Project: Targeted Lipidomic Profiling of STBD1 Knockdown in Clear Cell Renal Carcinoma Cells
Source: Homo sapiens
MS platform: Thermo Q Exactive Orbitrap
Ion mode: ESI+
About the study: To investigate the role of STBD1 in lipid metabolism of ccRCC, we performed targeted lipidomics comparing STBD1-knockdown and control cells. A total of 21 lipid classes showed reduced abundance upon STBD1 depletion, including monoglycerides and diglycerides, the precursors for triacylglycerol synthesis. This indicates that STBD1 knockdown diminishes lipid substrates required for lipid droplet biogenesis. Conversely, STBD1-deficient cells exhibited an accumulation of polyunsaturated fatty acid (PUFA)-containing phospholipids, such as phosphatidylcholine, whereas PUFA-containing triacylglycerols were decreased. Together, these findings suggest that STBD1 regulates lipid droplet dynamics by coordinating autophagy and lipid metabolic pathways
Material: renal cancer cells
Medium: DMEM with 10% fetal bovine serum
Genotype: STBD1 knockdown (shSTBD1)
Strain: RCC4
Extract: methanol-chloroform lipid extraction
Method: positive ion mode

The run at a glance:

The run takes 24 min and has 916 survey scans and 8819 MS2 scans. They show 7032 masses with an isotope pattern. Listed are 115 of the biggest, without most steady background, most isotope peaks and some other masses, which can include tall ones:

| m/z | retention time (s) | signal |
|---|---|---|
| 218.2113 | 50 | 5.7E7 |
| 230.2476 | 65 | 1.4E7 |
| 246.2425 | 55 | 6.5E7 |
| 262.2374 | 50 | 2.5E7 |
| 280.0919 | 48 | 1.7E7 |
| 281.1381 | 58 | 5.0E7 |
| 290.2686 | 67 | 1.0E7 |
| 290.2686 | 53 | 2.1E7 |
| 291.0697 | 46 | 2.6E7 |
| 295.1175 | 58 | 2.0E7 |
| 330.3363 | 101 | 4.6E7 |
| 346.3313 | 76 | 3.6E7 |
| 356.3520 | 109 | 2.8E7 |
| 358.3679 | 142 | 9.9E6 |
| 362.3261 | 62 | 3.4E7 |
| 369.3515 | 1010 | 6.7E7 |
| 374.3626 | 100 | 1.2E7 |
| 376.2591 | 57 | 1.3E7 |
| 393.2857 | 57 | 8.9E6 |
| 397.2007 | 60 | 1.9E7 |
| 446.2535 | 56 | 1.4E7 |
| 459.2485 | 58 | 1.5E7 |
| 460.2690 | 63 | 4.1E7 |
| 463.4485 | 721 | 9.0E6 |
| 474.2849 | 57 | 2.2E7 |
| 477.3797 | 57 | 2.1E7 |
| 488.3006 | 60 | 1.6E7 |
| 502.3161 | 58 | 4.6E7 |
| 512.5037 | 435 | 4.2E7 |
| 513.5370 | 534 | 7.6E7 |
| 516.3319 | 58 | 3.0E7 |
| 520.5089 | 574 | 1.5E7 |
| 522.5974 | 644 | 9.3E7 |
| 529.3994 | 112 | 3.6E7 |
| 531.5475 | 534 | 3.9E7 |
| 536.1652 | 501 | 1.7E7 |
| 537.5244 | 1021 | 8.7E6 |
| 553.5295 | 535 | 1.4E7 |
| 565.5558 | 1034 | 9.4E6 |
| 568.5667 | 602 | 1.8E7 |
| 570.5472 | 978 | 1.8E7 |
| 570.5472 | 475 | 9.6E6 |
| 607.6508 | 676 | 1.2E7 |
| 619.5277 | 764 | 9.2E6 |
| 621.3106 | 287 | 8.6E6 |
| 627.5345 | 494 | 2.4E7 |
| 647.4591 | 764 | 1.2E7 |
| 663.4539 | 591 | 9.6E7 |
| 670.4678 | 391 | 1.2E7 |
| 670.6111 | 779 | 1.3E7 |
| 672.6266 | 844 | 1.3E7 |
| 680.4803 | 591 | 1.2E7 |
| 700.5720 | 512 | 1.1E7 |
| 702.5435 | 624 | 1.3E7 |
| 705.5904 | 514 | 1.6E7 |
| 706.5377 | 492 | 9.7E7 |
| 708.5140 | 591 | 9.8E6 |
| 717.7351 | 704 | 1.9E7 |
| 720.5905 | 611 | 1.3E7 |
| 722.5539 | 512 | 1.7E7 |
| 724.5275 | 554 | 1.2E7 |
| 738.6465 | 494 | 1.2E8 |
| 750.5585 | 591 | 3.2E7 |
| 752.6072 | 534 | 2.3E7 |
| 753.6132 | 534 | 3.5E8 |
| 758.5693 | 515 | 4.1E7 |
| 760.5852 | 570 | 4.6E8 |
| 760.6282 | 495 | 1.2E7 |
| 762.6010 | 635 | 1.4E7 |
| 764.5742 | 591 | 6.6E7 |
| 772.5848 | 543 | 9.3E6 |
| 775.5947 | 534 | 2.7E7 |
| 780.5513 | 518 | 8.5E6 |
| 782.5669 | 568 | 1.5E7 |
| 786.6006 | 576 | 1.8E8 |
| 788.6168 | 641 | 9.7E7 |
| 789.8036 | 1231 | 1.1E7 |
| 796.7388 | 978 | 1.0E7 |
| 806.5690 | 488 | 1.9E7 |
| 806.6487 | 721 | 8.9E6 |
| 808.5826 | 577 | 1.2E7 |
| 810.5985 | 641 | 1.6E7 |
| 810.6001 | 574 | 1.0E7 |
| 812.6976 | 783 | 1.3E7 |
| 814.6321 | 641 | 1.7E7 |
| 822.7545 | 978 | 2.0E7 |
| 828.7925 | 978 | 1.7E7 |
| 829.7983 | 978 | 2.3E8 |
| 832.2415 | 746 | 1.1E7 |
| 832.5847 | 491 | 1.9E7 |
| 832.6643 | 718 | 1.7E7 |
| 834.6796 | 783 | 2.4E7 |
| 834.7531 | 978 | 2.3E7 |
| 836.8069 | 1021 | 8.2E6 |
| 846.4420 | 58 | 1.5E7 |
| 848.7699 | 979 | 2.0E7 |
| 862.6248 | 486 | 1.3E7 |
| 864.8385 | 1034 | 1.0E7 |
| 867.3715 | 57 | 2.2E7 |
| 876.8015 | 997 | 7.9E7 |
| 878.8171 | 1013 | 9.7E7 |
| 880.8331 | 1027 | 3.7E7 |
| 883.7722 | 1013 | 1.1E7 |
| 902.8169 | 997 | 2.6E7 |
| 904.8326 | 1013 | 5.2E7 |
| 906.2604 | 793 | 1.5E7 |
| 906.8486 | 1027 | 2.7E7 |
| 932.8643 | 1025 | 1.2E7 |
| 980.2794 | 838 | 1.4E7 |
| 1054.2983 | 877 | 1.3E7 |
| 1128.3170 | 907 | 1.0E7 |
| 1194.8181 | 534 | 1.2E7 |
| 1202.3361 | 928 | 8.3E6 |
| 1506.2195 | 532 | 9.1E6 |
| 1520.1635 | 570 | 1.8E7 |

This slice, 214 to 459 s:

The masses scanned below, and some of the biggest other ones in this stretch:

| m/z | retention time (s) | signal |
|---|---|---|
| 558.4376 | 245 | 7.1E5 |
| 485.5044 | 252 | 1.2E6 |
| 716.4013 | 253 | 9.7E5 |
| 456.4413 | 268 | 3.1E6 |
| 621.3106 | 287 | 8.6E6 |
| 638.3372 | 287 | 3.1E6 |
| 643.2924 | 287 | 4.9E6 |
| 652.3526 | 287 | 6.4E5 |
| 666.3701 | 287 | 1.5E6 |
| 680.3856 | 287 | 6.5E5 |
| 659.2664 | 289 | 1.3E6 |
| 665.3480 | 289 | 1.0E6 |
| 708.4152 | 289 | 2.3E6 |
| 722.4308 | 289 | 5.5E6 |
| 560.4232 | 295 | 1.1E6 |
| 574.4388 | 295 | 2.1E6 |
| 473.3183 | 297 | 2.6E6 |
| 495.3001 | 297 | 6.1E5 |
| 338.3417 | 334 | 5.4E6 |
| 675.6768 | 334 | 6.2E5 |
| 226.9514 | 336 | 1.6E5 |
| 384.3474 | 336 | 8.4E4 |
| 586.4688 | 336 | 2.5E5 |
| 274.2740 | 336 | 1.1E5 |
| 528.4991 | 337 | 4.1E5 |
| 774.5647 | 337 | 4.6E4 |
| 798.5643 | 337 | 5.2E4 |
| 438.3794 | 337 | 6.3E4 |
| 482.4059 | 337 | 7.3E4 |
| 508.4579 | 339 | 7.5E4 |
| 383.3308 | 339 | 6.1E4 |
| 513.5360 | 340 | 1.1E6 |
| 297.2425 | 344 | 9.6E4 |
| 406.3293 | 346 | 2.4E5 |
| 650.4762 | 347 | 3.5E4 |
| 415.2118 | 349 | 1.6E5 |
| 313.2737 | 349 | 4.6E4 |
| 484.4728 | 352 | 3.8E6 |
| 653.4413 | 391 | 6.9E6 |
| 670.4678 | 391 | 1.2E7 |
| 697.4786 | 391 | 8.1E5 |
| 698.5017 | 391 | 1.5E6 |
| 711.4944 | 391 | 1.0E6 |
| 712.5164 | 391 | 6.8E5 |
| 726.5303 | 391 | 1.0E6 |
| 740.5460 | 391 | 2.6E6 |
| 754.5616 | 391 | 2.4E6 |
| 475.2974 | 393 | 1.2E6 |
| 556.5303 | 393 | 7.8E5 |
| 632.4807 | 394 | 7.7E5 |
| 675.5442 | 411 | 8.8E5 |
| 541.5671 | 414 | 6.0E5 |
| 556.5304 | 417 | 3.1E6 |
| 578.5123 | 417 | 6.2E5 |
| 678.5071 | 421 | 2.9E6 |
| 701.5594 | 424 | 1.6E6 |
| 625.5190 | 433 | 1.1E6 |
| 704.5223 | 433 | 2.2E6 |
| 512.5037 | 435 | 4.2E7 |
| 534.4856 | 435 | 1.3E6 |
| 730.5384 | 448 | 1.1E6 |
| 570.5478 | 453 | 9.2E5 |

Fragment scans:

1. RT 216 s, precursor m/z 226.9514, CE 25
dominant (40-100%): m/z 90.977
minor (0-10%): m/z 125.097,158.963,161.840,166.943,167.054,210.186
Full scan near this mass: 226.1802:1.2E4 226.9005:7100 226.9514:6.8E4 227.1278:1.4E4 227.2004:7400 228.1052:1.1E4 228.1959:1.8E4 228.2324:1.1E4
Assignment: Likely salt cluster ion.

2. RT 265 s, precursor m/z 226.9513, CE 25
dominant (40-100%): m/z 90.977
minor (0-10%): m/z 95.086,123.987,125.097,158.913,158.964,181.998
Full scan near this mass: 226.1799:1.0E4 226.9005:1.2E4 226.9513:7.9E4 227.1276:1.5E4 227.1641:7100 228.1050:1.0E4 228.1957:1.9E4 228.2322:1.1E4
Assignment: Likely salt cluster ion.

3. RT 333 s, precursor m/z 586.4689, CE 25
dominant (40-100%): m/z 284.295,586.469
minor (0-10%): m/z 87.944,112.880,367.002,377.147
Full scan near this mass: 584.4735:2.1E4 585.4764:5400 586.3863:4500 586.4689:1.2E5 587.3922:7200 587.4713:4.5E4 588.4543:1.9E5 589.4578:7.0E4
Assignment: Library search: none. Ranked ion formulas (unconfirmed): C33H64NO7+, score 0.44.

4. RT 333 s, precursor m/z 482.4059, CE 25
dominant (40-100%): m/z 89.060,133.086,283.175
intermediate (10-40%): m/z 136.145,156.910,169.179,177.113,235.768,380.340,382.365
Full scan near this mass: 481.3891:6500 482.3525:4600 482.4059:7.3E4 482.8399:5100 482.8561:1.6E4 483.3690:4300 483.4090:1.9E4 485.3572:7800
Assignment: Tentatively CCCCCCCCCCCCCOCCOCCOCCOCCOCCOCCO or a related isomer (C25H52O7, [M+NH4]+).

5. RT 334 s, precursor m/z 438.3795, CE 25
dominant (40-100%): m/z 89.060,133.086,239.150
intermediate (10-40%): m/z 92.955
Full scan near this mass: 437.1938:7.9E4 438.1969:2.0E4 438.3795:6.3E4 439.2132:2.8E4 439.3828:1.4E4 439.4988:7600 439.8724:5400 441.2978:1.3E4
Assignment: Ion formula probably C23H52NO6+.
Possible structures for C23H48O6 [M+NH4]+ (probability): 0.13 2-[2-[2-[2-(2-tridecoxyethoxy)ethoxy]ethoxy]ethoxy]ethanol, CCCCCCCCCCCCCOCCOCCOCCOCCOCCO; 0.87 other
Peak formulas, by exact mass: 239.150: C10H23O6+

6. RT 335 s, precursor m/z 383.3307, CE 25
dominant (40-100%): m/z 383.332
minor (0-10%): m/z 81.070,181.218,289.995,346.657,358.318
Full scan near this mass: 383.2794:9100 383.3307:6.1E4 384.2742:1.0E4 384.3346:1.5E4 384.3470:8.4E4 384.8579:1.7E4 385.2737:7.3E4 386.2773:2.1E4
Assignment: Ion formula probably C27H43O+. A better scan would help confirm this.

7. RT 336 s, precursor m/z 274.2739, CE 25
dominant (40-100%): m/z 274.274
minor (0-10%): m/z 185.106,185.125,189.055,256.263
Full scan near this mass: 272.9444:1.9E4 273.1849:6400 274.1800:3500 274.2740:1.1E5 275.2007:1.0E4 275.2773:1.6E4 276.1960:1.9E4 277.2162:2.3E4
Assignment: The ion is C16H36NO2+. A better scan would help confirm this.

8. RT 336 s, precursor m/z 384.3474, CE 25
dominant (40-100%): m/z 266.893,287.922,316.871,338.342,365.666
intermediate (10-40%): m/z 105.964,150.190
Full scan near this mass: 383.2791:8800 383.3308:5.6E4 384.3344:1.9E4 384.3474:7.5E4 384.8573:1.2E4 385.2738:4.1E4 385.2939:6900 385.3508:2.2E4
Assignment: Ion formula probably C23H46NO3+.

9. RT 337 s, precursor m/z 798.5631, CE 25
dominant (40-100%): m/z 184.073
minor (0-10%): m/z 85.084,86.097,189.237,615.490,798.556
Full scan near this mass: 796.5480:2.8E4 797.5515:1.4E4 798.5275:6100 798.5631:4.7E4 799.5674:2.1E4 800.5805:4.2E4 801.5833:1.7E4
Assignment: Probably PC 36:4;O, C44H80NO9P, as [M+H]+.
Peak formulas, by exact mass: 184.073: C5H15NO4P+; 86.097: C5H12N+

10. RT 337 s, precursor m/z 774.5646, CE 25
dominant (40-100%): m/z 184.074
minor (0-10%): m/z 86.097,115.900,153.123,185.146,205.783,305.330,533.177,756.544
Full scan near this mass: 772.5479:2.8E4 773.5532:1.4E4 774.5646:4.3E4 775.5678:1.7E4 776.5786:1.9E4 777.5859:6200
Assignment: C42H81NO9P+; most likely C42H80NO9P as [M+H]+. No structure assigned. Class: Glycerophospholipids.
Peak formulas, by exact mass: 184.074: C5H15NO4P+; 86.097: C5H12N+

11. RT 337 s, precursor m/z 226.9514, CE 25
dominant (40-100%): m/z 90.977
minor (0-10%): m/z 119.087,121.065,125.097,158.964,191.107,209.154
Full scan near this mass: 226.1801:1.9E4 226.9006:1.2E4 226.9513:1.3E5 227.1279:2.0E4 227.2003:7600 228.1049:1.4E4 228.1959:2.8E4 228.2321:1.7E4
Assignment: Likely salt cluster ion.

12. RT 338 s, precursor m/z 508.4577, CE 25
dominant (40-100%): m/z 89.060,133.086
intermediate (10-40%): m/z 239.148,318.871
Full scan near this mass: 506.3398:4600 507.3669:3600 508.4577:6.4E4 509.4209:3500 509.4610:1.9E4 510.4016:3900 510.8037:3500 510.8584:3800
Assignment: Ion formula probably C28H62NO6+. This spectrum alone may not be enough to confirm it.
Possible structures for C28H58O6 [M+NH4]+ (probability): 0.24 2-[2-[2-[2-(2-octadecoxyethoxy)ethoxy]ethoxy]ethoxy]ethanol, CCCCCCCCCCCCCCCCCCOCCOCCOCCOCCOCCO; 0.76 other

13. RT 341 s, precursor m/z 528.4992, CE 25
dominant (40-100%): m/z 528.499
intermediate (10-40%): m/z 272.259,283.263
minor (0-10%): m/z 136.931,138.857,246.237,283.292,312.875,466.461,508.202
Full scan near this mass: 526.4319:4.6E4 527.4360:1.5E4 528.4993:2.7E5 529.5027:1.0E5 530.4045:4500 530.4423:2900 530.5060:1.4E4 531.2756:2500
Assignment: Ion formula probably C32H66NO4+. A better scan would help confirm this.

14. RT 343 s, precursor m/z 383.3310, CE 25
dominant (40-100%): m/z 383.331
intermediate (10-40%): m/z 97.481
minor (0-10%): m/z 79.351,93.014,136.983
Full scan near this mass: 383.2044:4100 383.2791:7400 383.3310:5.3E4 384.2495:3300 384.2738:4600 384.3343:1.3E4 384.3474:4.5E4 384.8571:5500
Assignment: Ion formula probably C27H43O+. A better scan would help confirm this.

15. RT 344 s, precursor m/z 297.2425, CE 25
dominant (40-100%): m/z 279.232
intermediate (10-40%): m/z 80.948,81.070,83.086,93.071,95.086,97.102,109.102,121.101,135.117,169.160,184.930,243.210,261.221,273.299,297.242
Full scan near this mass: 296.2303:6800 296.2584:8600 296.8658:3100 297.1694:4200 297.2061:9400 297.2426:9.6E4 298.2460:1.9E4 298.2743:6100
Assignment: The ion is C18H33O3+.

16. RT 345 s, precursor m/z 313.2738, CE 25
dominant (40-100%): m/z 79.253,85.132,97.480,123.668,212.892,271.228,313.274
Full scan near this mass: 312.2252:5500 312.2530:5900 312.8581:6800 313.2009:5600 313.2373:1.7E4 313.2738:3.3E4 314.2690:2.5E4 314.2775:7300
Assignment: The ion is C19H37O3+. A better scan would help confirm this. Some main peaks are unassigned, so the spectrum may be mixed.

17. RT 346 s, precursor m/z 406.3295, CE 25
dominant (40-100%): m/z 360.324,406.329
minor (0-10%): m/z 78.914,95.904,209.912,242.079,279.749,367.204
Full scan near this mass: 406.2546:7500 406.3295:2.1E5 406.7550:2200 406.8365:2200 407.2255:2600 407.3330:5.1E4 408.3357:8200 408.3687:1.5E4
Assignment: Ion formula probably C23H45NNaO3+.
Possible structures for C23H45NO3 [M+Na]+ (probability): 0.15 Serinolamide A, CCCCCCCCCCCCCC=CCCC(=O)N(C)C(CO)COC; 0.03 11-(dodecanoylamino)undecanoic acid, CCCCCCCCCCCC(=O)NCCCCCCCCCCC(=O)O; 0.82 other
Peak formulas, by exact mass: 406.329: C23H45NNaO3+ (precursor); 360.324: C22H43NNaO+

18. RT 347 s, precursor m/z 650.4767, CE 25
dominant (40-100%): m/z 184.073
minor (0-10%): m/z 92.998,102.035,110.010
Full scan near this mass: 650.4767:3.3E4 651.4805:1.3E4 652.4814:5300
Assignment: Probably PC 26:0, C34H68NO8P, as [M+H]+.
Peak formulas, by exact mass: 184.073: C5H15NO4P+

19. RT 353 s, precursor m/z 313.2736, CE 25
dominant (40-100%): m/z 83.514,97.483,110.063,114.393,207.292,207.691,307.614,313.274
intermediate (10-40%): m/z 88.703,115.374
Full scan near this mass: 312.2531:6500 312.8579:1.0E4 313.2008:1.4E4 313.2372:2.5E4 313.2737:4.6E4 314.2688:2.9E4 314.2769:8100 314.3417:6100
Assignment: The ion is C19H37O3+. A better scan would help confirm this. Some main peaks are unassigned, so the spectrum may be mixed. The spectrum may be mixed.

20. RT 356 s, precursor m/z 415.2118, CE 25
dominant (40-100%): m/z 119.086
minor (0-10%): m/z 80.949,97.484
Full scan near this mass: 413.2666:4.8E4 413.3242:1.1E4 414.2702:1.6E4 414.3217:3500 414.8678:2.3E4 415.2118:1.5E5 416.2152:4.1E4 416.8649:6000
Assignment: Ion formula probably C24H31O6+.
Possible structures (probability): 0.14 Schizandrin, COc1cc2c(c(OC)c1OC)-c1c(cc(OC)c(OC)c1OC)CC(C)(O)C(C)C2 as [M+H-H2O]+; 0.07 Dimethyldibenzylidene sorbitol, Cc1ccc(C2OC3COC(c4ccc(C)c(C)c4)OC3C(C(O)CO)O2)cc1C as [M+H]+; 0.05 CCc1ccc(C2OC3COC(c4ccc(CC)cc4)OC3C(C(O)CO)O2)cc1 as [M+H]+; 0.74 other
Peak formulas, by exact mass: 119.086: C9H11+

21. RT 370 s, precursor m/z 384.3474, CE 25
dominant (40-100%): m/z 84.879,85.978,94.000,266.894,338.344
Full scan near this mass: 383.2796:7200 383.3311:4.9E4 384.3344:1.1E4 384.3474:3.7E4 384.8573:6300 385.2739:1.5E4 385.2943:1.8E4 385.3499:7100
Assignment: Ion formula probably C23H46NO3+.

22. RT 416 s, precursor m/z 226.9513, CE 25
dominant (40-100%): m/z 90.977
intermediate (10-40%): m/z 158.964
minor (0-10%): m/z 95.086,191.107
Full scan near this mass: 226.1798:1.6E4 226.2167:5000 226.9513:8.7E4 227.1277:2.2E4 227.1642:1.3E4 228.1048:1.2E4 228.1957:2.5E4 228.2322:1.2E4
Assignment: Likely salt cluster ion.

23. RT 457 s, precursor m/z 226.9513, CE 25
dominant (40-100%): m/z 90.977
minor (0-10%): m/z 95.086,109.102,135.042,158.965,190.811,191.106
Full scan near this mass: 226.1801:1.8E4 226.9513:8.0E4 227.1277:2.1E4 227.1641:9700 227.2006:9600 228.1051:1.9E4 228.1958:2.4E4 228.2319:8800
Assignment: Likely salt cluster ion.

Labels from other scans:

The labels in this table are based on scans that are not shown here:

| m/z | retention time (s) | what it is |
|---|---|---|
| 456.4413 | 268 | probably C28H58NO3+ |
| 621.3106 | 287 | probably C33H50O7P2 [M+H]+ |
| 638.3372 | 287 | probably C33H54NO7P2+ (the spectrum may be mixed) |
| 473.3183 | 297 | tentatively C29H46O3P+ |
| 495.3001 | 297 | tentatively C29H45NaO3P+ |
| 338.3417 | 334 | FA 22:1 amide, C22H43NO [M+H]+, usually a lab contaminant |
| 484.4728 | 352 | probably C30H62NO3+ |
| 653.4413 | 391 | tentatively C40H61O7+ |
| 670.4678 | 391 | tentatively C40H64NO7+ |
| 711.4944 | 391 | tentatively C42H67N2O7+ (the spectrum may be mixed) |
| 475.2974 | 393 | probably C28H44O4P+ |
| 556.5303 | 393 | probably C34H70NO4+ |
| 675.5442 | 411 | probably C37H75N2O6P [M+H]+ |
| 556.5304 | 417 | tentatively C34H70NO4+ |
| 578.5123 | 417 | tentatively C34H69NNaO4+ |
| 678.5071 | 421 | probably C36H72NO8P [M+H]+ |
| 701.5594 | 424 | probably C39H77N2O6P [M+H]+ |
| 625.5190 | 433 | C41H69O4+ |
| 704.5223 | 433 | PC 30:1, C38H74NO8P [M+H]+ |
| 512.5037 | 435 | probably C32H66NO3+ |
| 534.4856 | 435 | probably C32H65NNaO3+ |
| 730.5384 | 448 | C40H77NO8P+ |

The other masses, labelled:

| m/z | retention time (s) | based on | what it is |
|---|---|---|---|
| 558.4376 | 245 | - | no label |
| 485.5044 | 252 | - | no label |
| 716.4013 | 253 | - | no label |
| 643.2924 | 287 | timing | probably [M+Na]+ of the molecule that gives 621.3106 (C33H50O7P2) |
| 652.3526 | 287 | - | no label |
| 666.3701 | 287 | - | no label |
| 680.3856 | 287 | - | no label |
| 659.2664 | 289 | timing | probably [M+K]+ of the molecule that gives 621.3106 (C33H50O7P2) |
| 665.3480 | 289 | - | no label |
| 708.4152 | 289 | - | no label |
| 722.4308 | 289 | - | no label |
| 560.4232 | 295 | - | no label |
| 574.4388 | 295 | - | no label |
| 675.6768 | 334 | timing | probably [2M+H]+ of the molecule that gives 338.3417 (FA 22:1 amide), usually a lab contaminant |
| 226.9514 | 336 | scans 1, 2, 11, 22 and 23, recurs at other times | probably a salt cluster ion (perhaps background, or a peak's tail) |
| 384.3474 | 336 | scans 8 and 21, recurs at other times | tentatively C23H46NO3+ (perhaps background, or a peak's tail) |
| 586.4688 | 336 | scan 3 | no label |
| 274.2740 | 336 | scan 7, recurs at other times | probably C16H36NO2+ (perhaps background, or a peak's tail) |
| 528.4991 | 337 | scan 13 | tentatively C32H66NO4+ |
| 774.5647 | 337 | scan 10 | probably C42H80NO9P [M+H]+ |
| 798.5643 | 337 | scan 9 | likely PC 36:4;O, C44H80NO9P [M+H]+ |
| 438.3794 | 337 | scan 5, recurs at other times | tentatively C23H52NO6+ (perhaps background, or a peak's tail) |
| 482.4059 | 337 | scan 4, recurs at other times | tentatively CCCCCCCCCCCCCOCCOCCOCCOCCOCCOCCO or an isomer, C25H52O7 [M+NH4]+, usually a lab contaminant (perhaps background, or a peak's tail) |
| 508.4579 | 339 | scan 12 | tentatively C28H62NO6+ |
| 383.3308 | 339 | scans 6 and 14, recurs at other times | tentatively C27H43O+ (perhaps background, or a peak's tail) |
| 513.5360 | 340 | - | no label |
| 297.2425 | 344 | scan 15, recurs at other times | probably C18H33O3+ (perhaps background, or a peak's tail) |
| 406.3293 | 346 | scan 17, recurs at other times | tentatively C23H45NNaO3+ (perhaps background, or a peak's tail) |
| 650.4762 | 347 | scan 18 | likely PC 26:0, C34H68NO8P [M+H]+ |
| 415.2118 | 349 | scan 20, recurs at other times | tentatively C24H31O6+ (perhaps background, or a peak's tail) |
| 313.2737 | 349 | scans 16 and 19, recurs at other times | probably C19H37O3+ (the spectrum may be mixed) (perhaps background, or a peak's tail) |
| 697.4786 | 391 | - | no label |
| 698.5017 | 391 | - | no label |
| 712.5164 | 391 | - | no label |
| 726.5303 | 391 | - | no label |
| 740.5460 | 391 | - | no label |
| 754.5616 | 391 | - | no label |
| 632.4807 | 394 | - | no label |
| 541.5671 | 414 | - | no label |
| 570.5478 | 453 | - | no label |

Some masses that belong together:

- At 287 s, 3 masses probably come from one molecule, C33H50O7P2: 621.3106 [M+H]+, 643.2924 [M+Na]+ and 659.2664 [M+K]+.
- At 334 s, 2 masses probably come from one molecule, FA 22:1 amide (C22H43NO), usually a lab contaminant: 338.3417 [M+H]+ and 675.6768 [2M+H]+.